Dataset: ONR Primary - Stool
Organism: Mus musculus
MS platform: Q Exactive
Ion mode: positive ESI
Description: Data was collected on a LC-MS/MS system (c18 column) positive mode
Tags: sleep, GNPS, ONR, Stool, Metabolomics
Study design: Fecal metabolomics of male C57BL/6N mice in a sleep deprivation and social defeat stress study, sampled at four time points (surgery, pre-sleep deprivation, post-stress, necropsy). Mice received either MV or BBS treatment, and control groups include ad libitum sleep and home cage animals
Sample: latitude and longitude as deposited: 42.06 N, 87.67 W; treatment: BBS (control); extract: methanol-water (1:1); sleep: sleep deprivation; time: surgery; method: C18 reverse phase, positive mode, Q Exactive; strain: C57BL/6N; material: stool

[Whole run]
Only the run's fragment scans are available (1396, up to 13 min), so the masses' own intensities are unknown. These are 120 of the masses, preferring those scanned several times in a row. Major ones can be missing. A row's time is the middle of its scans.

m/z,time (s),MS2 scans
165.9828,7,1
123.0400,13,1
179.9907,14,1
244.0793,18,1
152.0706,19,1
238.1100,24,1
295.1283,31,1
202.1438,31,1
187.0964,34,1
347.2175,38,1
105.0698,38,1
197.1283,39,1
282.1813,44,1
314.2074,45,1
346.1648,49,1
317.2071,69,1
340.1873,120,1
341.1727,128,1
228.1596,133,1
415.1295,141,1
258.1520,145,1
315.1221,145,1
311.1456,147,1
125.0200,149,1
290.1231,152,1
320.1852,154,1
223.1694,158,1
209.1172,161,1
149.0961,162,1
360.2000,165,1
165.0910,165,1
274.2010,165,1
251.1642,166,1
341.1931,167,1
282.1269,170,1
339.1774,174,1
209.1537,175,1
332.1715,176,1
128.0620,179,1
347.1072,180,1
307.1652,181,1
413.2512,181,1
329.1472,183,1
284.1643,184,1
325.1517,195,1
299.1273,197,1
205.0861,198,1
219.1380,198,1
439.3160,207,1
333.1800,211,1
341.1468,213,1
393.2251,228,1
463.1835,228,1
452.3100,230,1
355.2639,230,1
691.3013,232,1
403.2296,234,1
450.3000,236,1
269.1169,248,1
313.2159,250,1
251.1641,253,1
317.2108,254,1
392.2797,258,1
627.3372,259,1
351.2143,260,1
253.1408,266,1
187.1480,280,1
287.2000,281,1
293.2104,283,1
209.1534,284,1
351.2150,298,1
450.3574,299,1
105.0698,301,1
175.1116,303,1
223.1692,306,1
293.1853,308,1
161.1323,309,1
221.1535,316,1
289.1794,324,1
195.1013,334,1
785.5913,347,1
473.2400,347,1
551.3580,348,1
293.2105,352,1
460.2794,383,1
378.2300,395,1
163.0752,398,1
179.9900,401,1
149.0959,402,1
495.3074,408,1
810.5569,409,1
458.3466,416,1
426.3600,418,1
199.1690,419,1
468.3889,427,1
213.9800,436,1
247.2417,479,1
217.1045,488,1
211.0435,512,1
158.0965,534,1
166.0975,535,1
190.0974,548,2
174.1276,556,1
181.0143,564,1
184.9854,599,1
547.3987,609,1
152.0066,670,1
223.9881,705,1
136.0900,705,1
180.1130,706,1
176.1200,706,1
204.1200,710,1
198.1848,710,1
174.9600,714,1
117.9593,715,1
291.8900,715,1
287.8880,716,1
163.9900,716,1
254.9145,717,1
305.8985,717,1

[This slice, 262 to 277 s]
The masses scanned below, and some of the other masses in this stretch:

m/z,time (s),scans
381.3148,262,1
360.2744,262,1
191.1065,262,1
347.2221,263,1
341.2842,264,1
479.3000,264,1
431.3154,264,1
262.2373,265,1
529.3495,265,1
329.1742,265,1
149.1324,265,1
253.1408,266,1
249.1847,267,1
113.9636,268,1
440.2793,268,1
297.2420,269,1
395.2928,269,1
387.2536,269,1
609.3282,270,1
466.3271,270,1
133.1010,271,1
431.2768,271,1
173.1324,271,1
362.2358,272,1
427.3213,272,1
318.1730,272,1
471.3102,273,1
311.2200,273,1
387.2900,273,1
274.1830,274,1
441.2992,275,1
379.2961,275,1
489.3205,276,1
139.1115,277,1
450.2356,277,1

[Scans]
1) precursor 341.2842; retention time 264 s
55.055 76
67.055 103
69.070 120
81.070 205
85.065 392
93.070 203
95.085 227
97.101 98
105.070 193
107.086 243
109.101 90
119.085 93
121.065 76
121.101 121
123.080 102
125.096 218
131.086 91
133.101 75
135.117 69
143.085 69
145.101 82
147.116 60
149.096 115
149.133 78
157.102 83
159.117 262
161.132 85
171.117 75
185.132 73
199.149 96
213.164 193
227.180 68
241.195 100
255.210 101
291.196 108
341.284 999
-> Tentative composition C24H37O+.
Peak formulas, by exact mass: 341.284 = precursor | 255.210 = C19H27+ loss of C5H10O | 241.195 = C18H25+ | 227.180 = C17H23+ | 213.164 = C16H21+ | 199.149 = C15H19+ | 185.132 = C14H17+ | 171.117 = C13H15+ | 161.132 = C12H17+ | 159.117 = C12H15+ | 157.102 = C12H13+ | 149.133 = C11H17+ | 149.096 = C10H13O+ | 147.116 = C11H15+ | 145.101 = C11H13+ | 143.085 = C11H11+ | 135.117 = C10H15+ | 133.101 = C10H13+ | 131.086 = C10H11+ | 125.096 = C8H13O+ | 123.080 = C8H11O+ | 121.101 = C9H13+ | 121.065 = C8H9O+ | 119.085 = C9H11+ | 109.101 = C8H13+ | 107.086 = C8H11+ | 105.070 = C8H9+ | 97.101 = C7H13+ | 95.085 = C7H11+ | 93.070 = C7H9+ | 85.065 = C5H9O+ | 81.070 = C6H9+ | 69.070 = C5H9+ | 67.055 = C5H7+ | 55.055 = C4H7+

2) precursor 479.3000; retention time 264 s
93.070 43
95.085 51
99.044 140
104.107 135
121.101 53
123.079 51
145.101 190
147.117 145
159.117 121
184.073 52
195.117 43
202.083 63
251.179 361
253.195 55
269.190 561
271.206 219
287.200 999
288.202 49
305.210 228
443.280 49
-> Ion formula C27H43O7+; adduct and structure open. Likely class: Steroids and steroid derivatives.
Peak formulas, by exact mass: 443.280 = C27H39O5+ loss of 2 H2O | 305.210 = C19H29O3+ | 287.200 = C19H27O2+ | 271.206 = C19H27O+ | 269.190 = C19H25O+ | 253.195 = C19H25+ | 251.179 = C19H23+ | 195.117 = C15H15+ | 159.117 = C12H15+ | 147.117 = C11H15+ | 145.101 = C11H13+ | 121.101 = C9H13+ | 99.044 = C5H7O2+ | 95.085 = C7H11+ | 93.070 = C7H9+

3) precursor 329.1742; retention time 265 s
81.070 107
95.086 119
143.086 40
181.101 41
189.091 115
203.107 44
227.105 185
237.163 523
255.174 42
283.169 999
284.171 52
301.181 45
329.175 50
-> Ion formula C20H25O4+; adduct and structure open.
Peak formulas, by exact mass: 329.175 = precursor | 283.169 = C19H23O2+ loss of CH2O2 | 255.174 = C18H23O+ loss of C2H2O3 | 237.163 = C18H21+ loss of C2H4O4 | 203.107 = C13H15O2+ | 189.091 = C12H13O2+ | 181.101 = C14H13+ | 143.086 = C11H11+ | 95.086 = C7H11+ | 81.070 = C6H9+

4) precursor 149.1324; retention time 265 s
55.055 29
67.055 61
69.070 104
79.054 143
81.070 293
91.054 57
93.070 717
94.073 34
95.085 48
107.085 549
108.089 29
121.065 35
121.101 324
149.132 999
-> Ion formula C11H17+; adduct and structure open.
Peak formulas, by exact mass: 149.132 = precursor | 121.101 = C9H13+ loss of C2H4 | 107.085 = C8H11+ loss of C3H6 | 95.085 = C7H11+ loss of C4H6 | 93.070 = C7H9+ loss of C4H8 | 91.054 = C7H7+ loss of C4H10 | 81.070 = C6H9+ loss of C5H8 | 79.054 = C6H7+ loss of C5H10 | 69.070 = C5H9+ loss of C6H8 | 67.055 = C5H7+ loss of C6H10 | 55.055 = C4H7+ loss of C7H10

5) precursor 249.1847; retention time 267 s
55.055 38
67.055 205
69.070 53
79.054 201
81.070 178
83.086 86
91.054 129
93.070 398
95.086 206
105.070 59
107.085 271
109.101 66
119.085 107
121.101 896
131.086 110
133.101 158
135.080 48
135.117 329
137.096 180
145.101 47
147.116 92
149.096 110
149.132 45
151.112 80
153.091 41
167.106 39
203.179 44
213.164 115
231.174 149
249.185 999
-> Ion formula C16H25O2+; adduct and structure open.
Peak formulas, by exact mass: 249.185 = precursor | 231.174 = C16H23O+ loss of H2O | 213.164 = C16H21+ loss of 2 H2O | 203.179 = C15H23+ loss of CH2O2 | 167.106 = C10H15O2+ loss of C6H10 | 153.091 = C9H13O2+ loss of C7H12 | 151.112 = C10H15O+ loss of C6H10O | 149.132 = C11H17+ | 149.096 = C10H13O+ | 147.116 = C11H15+ | 145.101 = C11H13+ | 137.096 = C9H13O+ | 135.117 = C10H15+ | 135.080 = C9H11O+ | 133.101 = C10H13+ | 131.086 = C10H11+ | 121.101 = C9H13+ | 119.085 = C9H11+ | 109.101 = C8H13+ | 107.085 = C8H11+ | 105.070 = C8H9+ | 95.086 = C7H11+ | 93.070 = C7H9+ | 91.054 = C7H7+ | 83.086 = C6H11+ | 81.070 = C6H9+ | 79.054 = C6H7+ | 69.070 = C5H9+ | 67.055 = C5H7+ | 55.055 = C4H7+

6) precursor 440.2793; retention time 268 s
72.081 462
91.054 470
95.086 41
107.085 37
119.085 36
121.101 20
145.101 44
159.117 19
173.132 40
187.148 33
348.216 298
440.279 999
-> Ion formula C27H38NO4+; adduct and structure open.
Peak formulas, by exact mass: 440.279 = precursor | 348.216 = C20H30NO4+ loss of C7H8 | 187.148 = C14H19+ | 173.132 = C13H17+ | 159.117 = C12H15+ | 145.101 = C11H13+ | 121.101 = C9H13+ | 119.085 = C9H11+ | 107.085 = C8H11+ | 95.086 = C7H11+ | 91.054 = C7H7+ | 72.081 = C4H10N+

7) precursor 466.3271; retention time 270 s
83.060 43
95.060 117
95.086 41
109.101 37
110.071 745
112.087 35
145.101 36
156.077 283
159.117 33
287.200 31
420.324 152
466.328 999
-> Ion formula C25H44N3O5+; adduct and structure open.
Peak formulas, by exact mass: 466.328 = precursor | 287.200 = C19H27O2+ | 159.117 = C12H15+ | 156.077 = C6H10N3O2+ | 145.101 = C11H13+ | 112.087 = C5H10N3+ | 110.071 = C5H8N3+ | 109.101 = C8H13+ | 95.086 = C7H11+ | 95.060 = C5H7N2+ | 83.060 = C4H7N2+

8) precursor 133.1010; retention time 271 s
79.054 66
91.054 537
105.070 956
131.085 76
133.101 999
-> Ion formula C10H13+; adduct and structure open.
Peak formulas, by exact mass: 133.101 = precursor | 105.070 = C8H9+ loss of C2H4 | 91.054 = C7H7+ loss of C3H6 | 79.054 = C6H7+ loss of C4H6

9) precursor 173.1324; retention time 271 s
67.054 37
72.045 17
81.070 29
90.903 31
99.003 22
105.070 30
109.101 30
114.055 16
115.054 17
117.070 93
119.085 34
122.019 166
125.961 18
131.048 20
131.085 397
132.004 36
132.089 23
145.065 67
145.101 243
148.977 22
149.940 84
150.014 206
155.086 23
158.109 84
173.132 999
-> Ion formula C13H17+; adduct and structure open.
Peak formulas, by exact mass: 173.132 = precursor | 158.109 = C12H14+• | 145.101 = C11H13+ loss of C2H4 | 131.085 = C10H11+ loss of C3H6 | 119.085 = C9H11+ loss of C4H6 | 117.070 = C9H9+ loss of C4H8 | 115.054 = C9H7+ loss of C4H10 | 109.101 = C8H13+ loss of C5H4 | 105.070 = C8H9+ loss of C5H8 | 81.070 = C6H9+ loss of C7H8 | 67.054 = C5H7+
Structure candidates, most likely first: 4,6,7-trimethyl-1,2,3,4-tetrahydronaphthalen-1-ol, Cc1cc2c(cc1C)C(O)CCC2C as [M+H-H2O]+, p=10% | 2,2,4,7-tetramethyl-1,3-dihydroinden-1-ol, Cc1ccc(C)c2c1CC(C)(C)C2O as [M+H-H2O]+, p=4% | 1,1,6-Trimethyl-1,2-dihydronaphthalene, Cc1ccc2c(c1)C=CCC2(C)C as [M+H]+, p=3% | none of these, p=83%

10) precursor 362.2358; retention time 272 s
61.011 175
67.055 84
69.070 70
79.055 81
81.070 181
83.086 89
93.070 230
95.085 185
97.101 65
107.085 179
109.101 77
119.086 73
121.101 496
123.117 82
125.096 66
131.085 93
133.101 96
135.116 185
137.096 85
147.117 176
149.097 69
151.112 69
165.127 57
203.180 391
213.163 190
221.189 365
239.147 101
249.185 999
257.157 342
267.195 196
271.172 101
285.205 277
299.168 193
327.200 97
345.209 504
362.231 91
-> Tentative composition C18H36NO4S+.
Peak formulas, by exact mass: 345.209 = C18H33O4S+ loss of NH3 | 327.200 = C18H31O3S+ loss of H2O + NH3 | 299.168 = C16H27O3S+ | 285.205 = C16H29O4+ loss of C2H7NS | 271.172 = C15H27O2S+ loss of C3H9NO2 | 267.195 = C16H27O3+ | 257.157 = C14H25O2S+ | 249.185 = C16H25O2+ | 221.189 = C15H25O+ | 213.163 = C16H21+ | 203.180 = C15H23+ | 165.127 = C11H17O+ | 151.112 = C10H15O+ | 149.097 = C10H13O+ | 147.117 = C11H15+ | 137.096 = C9H13O+ | 135.116 = C10H15+ | 133.101 = C10H13+ | 131.085 = C10H11+ | 125.096 = C8H13O+ | 123.117 = C9H15+ | 121.101 = C9H13+ | 119.086 = C9H11+ | 109.101 = C8H13+ | 107.085 = C8H11+ | 97.101 = C7H13+ | 95.085 = C7H11+ | 93.070 = C7H9+ | 83.086 = C6H11+ | 81.070 = C6H9+ | 79.055 = C6H7+ | 69.070 = C5H9+ | 67.055 = C5H7+ | 61.011 = C2H5S+

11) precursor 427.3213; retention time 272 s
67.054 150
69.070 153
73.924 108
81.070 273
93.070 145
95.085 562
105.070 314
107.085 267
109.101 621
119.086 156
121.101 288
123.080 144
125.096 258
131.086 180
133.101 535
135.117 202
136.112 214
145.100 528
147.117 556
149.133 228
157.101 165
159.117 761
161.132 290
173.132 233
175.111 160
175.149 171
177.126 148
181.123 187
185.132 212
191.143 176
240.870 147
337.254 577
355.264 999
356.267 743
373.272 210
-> Ion formula C28H43O3+; adduct and structure open. Likely class: Steroids and steroid derivatives.
Peak formulas, by exact mass: 355.264 = C24H35O2+ loss of C4H8O | 337.254 = C24H33O+ loss of C4H10O2 | 191.143 = C13H19O+ | 185.132 = C14H17+ | 181.123 = C11H17O2+ | 175.149 = C13H19+ | 175.111 = C12H15O+ | 173.132 = C13H17+ | 161.132 = C12H17+ | 159.117 = C12H15+ | 157.101 = C12H13+ | 149.133 = C11H17+ | 147.117 = C11H15+ | 145.100 = C11H13+ | 135.117 = C10H15+ | 133.101 = C10H13+ | 131.086 = C10H11+ | 125.096 = C8H13O+ | 123.080 = C8H11O+ | 121.101 = C9H13+ | 119.086 = C9H11+ | 109.101 = C8H13+ | 107.085 = C8H11+ | 105.070 = C8H9+ | 95.085 = C7H11+ | 93.070 = C7H9+ | 81.070 = C6H9+ | 69.070 = C5H9+ | 67.054 = C5H7+

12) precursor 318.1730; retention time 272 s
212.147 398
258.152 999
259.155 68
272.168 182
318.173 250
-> Ion C15H28NO4S+, likely [M+H]+ of C15H27NO4S; structure open. Likely class: Carboxylic acids and derivatives.
Peak formulas, by exact mass: 318.173 = precursor | 272.168 = C14H26NO2S+ loss of CH2O2 | 258.152 = C13H24NO2S+ loss of C2H4O2 | 212.147 = C12H22NS+

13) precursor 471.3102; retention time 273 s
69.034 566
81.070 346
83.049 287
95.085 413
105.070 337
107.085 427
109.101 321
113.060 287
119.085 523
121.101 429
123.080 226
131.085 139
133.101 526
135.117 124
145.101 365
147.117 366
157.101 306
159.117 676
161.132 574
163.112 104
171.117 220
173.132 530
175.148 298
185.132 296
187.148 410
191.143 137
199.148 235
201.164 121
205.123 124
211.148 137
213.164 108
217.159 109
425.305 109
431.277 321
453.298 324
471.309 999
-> Ion formula C29H43O5+; adduct and structure open.
Peak formulas, by exact mass: 471.309 = precursor | 453.298 = C29H41O4+ loss of H2O | 425.305 = C28H41O3+ loss of CH2O2 | 217.159 = C15H21O+ | 213.164 = C16H21+ | 211.148 = C16H19+ | 205.123 = C13H17O2+ | 201.164 = C15H21+ | 199.148 = C15H19+ | 191.143 = C13H19O+ | 187.148 = C14H19+ | 185.132 = C14H17+ | 175.148 = C13H19+ | 173.132 = C13H17+ | 171.117 = C13H15+ | 163.112 = C11H15O+ | 161.132 = C12H17+ | 159.117 = C12H15+ | 157.101 = C12H13+ | 147.117 = C11H15+ | 145.101 = C11H13+ | 135.117 = C10H15+ | 133.101 = C10H13+ | 131.085 = C10H11+ | 123.080 = C8H11O+ | 121.101 = C9H13+ | 119.085 = C9H11+ | 113.060 = C6H9O2+ | 109.101 = C8H13+ | 107.085 = C8H11+ | 105.070 = C8H9+ | 95.085 = C7H11+ | 83.049 = C5H7O+ | 81.070 = C6H9+ | 69.034 = C4H5O+

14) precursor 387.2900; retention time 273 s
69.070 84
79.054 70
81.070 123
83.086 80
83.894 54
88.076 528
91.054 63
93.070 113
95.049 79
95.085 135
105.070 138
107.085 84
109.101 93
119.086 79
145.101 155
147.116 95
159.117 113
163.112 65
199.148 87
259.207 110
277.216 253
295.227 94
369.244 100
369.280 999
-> Ion formula C25H39O3+; adduct and structure open.

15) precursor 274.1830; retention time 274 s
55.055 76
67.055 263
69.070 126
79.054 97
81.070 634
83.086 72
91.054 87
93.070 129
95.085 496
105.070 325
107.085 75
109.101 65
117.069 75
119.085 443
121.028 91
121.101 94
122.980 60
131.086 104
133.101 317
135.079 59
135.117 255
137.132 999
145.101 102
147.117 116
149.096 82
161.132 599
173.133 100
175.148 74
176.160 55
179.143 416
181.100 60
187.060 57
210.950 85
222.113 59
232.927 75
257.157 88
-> Tentative composition C14H28NO2S+.
Peak formulas, by exact mass: 257.157 = C14H25O2S+ loss of NH3 | 179.143 = C12H19O+ | 175.148 = C13H19+ | 173.133 = C13H17+ | 161.132 = C12H17+ | 149.096 = C10H13O+ | 147.117 = C11H15+ | 145.101 = C11H13+ | 137.132 = C10H17+ | 135.117 = C10H15+ | 135.079 = C9H11O+ | 133.101 = C10H13+ | 131.086 = C10H11+ | 121.101 = C9H13+ | 119.085 = C9H11+ | 117.069 = C9H9+ | 109.101 = C8H13+ | 107.085 = C8H11+ | 105.070 = C8H9+ | 95.085 = C7H11+ | 93.070 = C7H9+ | 91.054 = C7H7+ | 83.086 = C6H11+ | 81.070 = C6H9+ | 79.054 = C6H7+ | 69.070 = C5H9+ | 67.055 = C5H7+ | 55.055 = C4H7+

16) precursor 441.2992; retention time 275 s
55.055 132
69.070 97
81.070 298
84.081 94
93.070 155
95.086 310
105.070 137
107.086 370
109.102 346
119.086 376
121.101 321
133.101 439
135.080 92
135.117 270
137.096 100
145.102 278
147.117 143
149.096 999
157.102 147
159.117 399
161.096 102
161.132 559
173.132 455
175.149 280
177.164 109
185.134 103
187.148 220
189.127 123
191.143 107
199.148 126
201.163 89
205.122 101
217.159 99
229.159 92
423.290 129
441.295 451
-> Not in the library, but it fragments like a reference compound (CC1(C(=O)O)CCC2(C)CCC3(C)C(=C2C1)CC(=O)C1C2(C)CCC(=O)C(C)(C)C2CCC13C) offset by -28.0313 = -C2H4. Likely C28H40O4, observed as [M+H]+. Treat the relationship as a lead only.
Peak formulas, by exact mass: 441.295 = precursor | 423.290 = C28H39O3+ loss of H2O | 217.159 = C15H21O+ | 199.148 = C15H19+ | 189.127 = C13H17O+ | 187.148 = C14H19+ | 177.164 = C13H21+ | 175.149 = C13H19+ | 173.132 = C13H17+ | 161.132 = C12H17+ | 161.096 = C11H13O+ | 159.117 = C12H15+ | 157.102 = C12H13+ | 149.096 = C10H13O+ | 147.117 = C11H15+ | 145.102 = C11H13+ | 137.096 = C9H13O+ | 135.117 = C10H15+ | 135.080 = C9H11O+ | 133.101 = C10H13+ | 121.101 = C9H13+ | 119.086 = C9H11+ | 109.102 = C8H13+ | 107.086 = C8H11+ | 105.070 = C8H9+ | 95.086 = C7H11+ | 93.070 = C7H9+ | 81.070 = C6H9+ | 69.070 = C5H9+

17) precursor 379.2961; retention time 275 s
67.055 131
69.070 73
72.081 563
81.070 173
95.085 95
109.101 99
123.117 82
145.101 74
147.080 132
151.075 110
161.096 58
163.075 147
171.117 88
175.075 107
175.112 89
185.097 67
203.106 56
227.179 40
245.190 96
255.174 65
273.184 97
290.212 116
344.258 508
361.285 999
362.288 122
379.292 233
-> Ion C22H39N2O3+, likely [M+H]+ of C22H38N2O3; structure open.
Peak formulas, by exact mass: 379.292 = precursor | 361.285 = C22H37N2O2+ loss of H2O | 344.258 = C22H34NO2+ loss of H2O + NH3 | 290.212 = C18H28NO2+ loss of C4H11NO | 245.190 = C17H25O+ | 203.106 = C13H15O2+ | 185.097 = C13H13O+ | 175.112 = C12H15O+ | 175.075 = C11H11O2+ | 171.117 = C13H15+ | 163.075 = C10H11O2+ | 161.096 = C11H13O+ | 151.075 = C9H11O2+ | 147.080 = C10H11O+ | 145.101 = C11H13+ | 123.117 = C9H15+ | 109.101 = C8H13+ | 95.085 = C7H11+ | 81.070 = C6H9+ | 72.081 = C4H10N+ | 69.070 = C5H9+ | 67.055 = C5H7+

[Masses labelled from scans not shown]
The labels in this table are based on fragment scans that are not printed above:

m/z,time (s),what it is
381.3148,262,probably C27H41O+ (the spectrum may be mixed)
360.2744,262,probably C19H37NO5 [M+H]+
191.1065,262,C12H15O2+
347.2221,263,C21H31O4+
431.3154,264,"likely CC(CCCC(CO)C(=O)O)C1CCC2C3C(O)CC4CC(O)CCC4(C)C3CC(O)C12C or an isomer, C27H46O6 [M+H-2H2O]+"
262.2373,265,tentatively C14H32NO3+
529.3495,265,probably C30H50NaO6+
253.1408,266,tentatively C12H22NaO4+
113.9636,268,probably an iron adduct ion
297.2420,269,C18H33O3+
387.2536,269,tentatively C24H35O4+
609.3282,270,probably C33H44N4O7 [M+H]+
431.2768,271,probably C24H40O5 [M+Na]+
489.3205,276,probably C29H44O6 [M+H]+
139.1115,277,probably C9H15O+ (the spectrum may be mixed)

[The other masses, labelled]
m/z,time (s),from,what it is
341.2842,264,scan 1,tentatively C24H37O+
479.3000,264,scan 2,C27H43O7+
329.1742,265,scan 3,C20H25O4+
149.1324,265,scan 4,C11H17+
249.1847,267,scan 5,C16H25O2+
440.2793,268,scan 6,C27H38NO4+
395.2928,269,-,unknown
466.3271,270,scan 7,C25H44N3O5+
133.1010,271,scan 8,C10H13+
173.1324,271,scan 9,C13H17+
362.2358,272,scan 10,tentatively C18H36NO4S+
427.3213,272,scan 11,C28H43O3+
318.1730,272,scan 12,probably C15H27NO4S [M+H]+
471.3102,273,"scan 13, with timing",probably [M+H-H2O]+ of the molecule that gives 489.3205 (C29H44O6)
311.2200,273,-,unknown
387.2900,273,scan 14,probably C25H39O3+
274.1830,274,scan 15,tentatively C14H28NO2S+
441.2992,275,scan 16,probably C28H40O4 [M+H]+
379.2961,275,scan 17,probably C22H38N2O3 [M+H]+
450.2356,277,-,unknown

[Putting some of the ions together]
- At 276 s, 2 masses probably come from one molecule, C29H44O6: 489.3205 [M+H]+ and 471.3102 [M+H-H2O]+.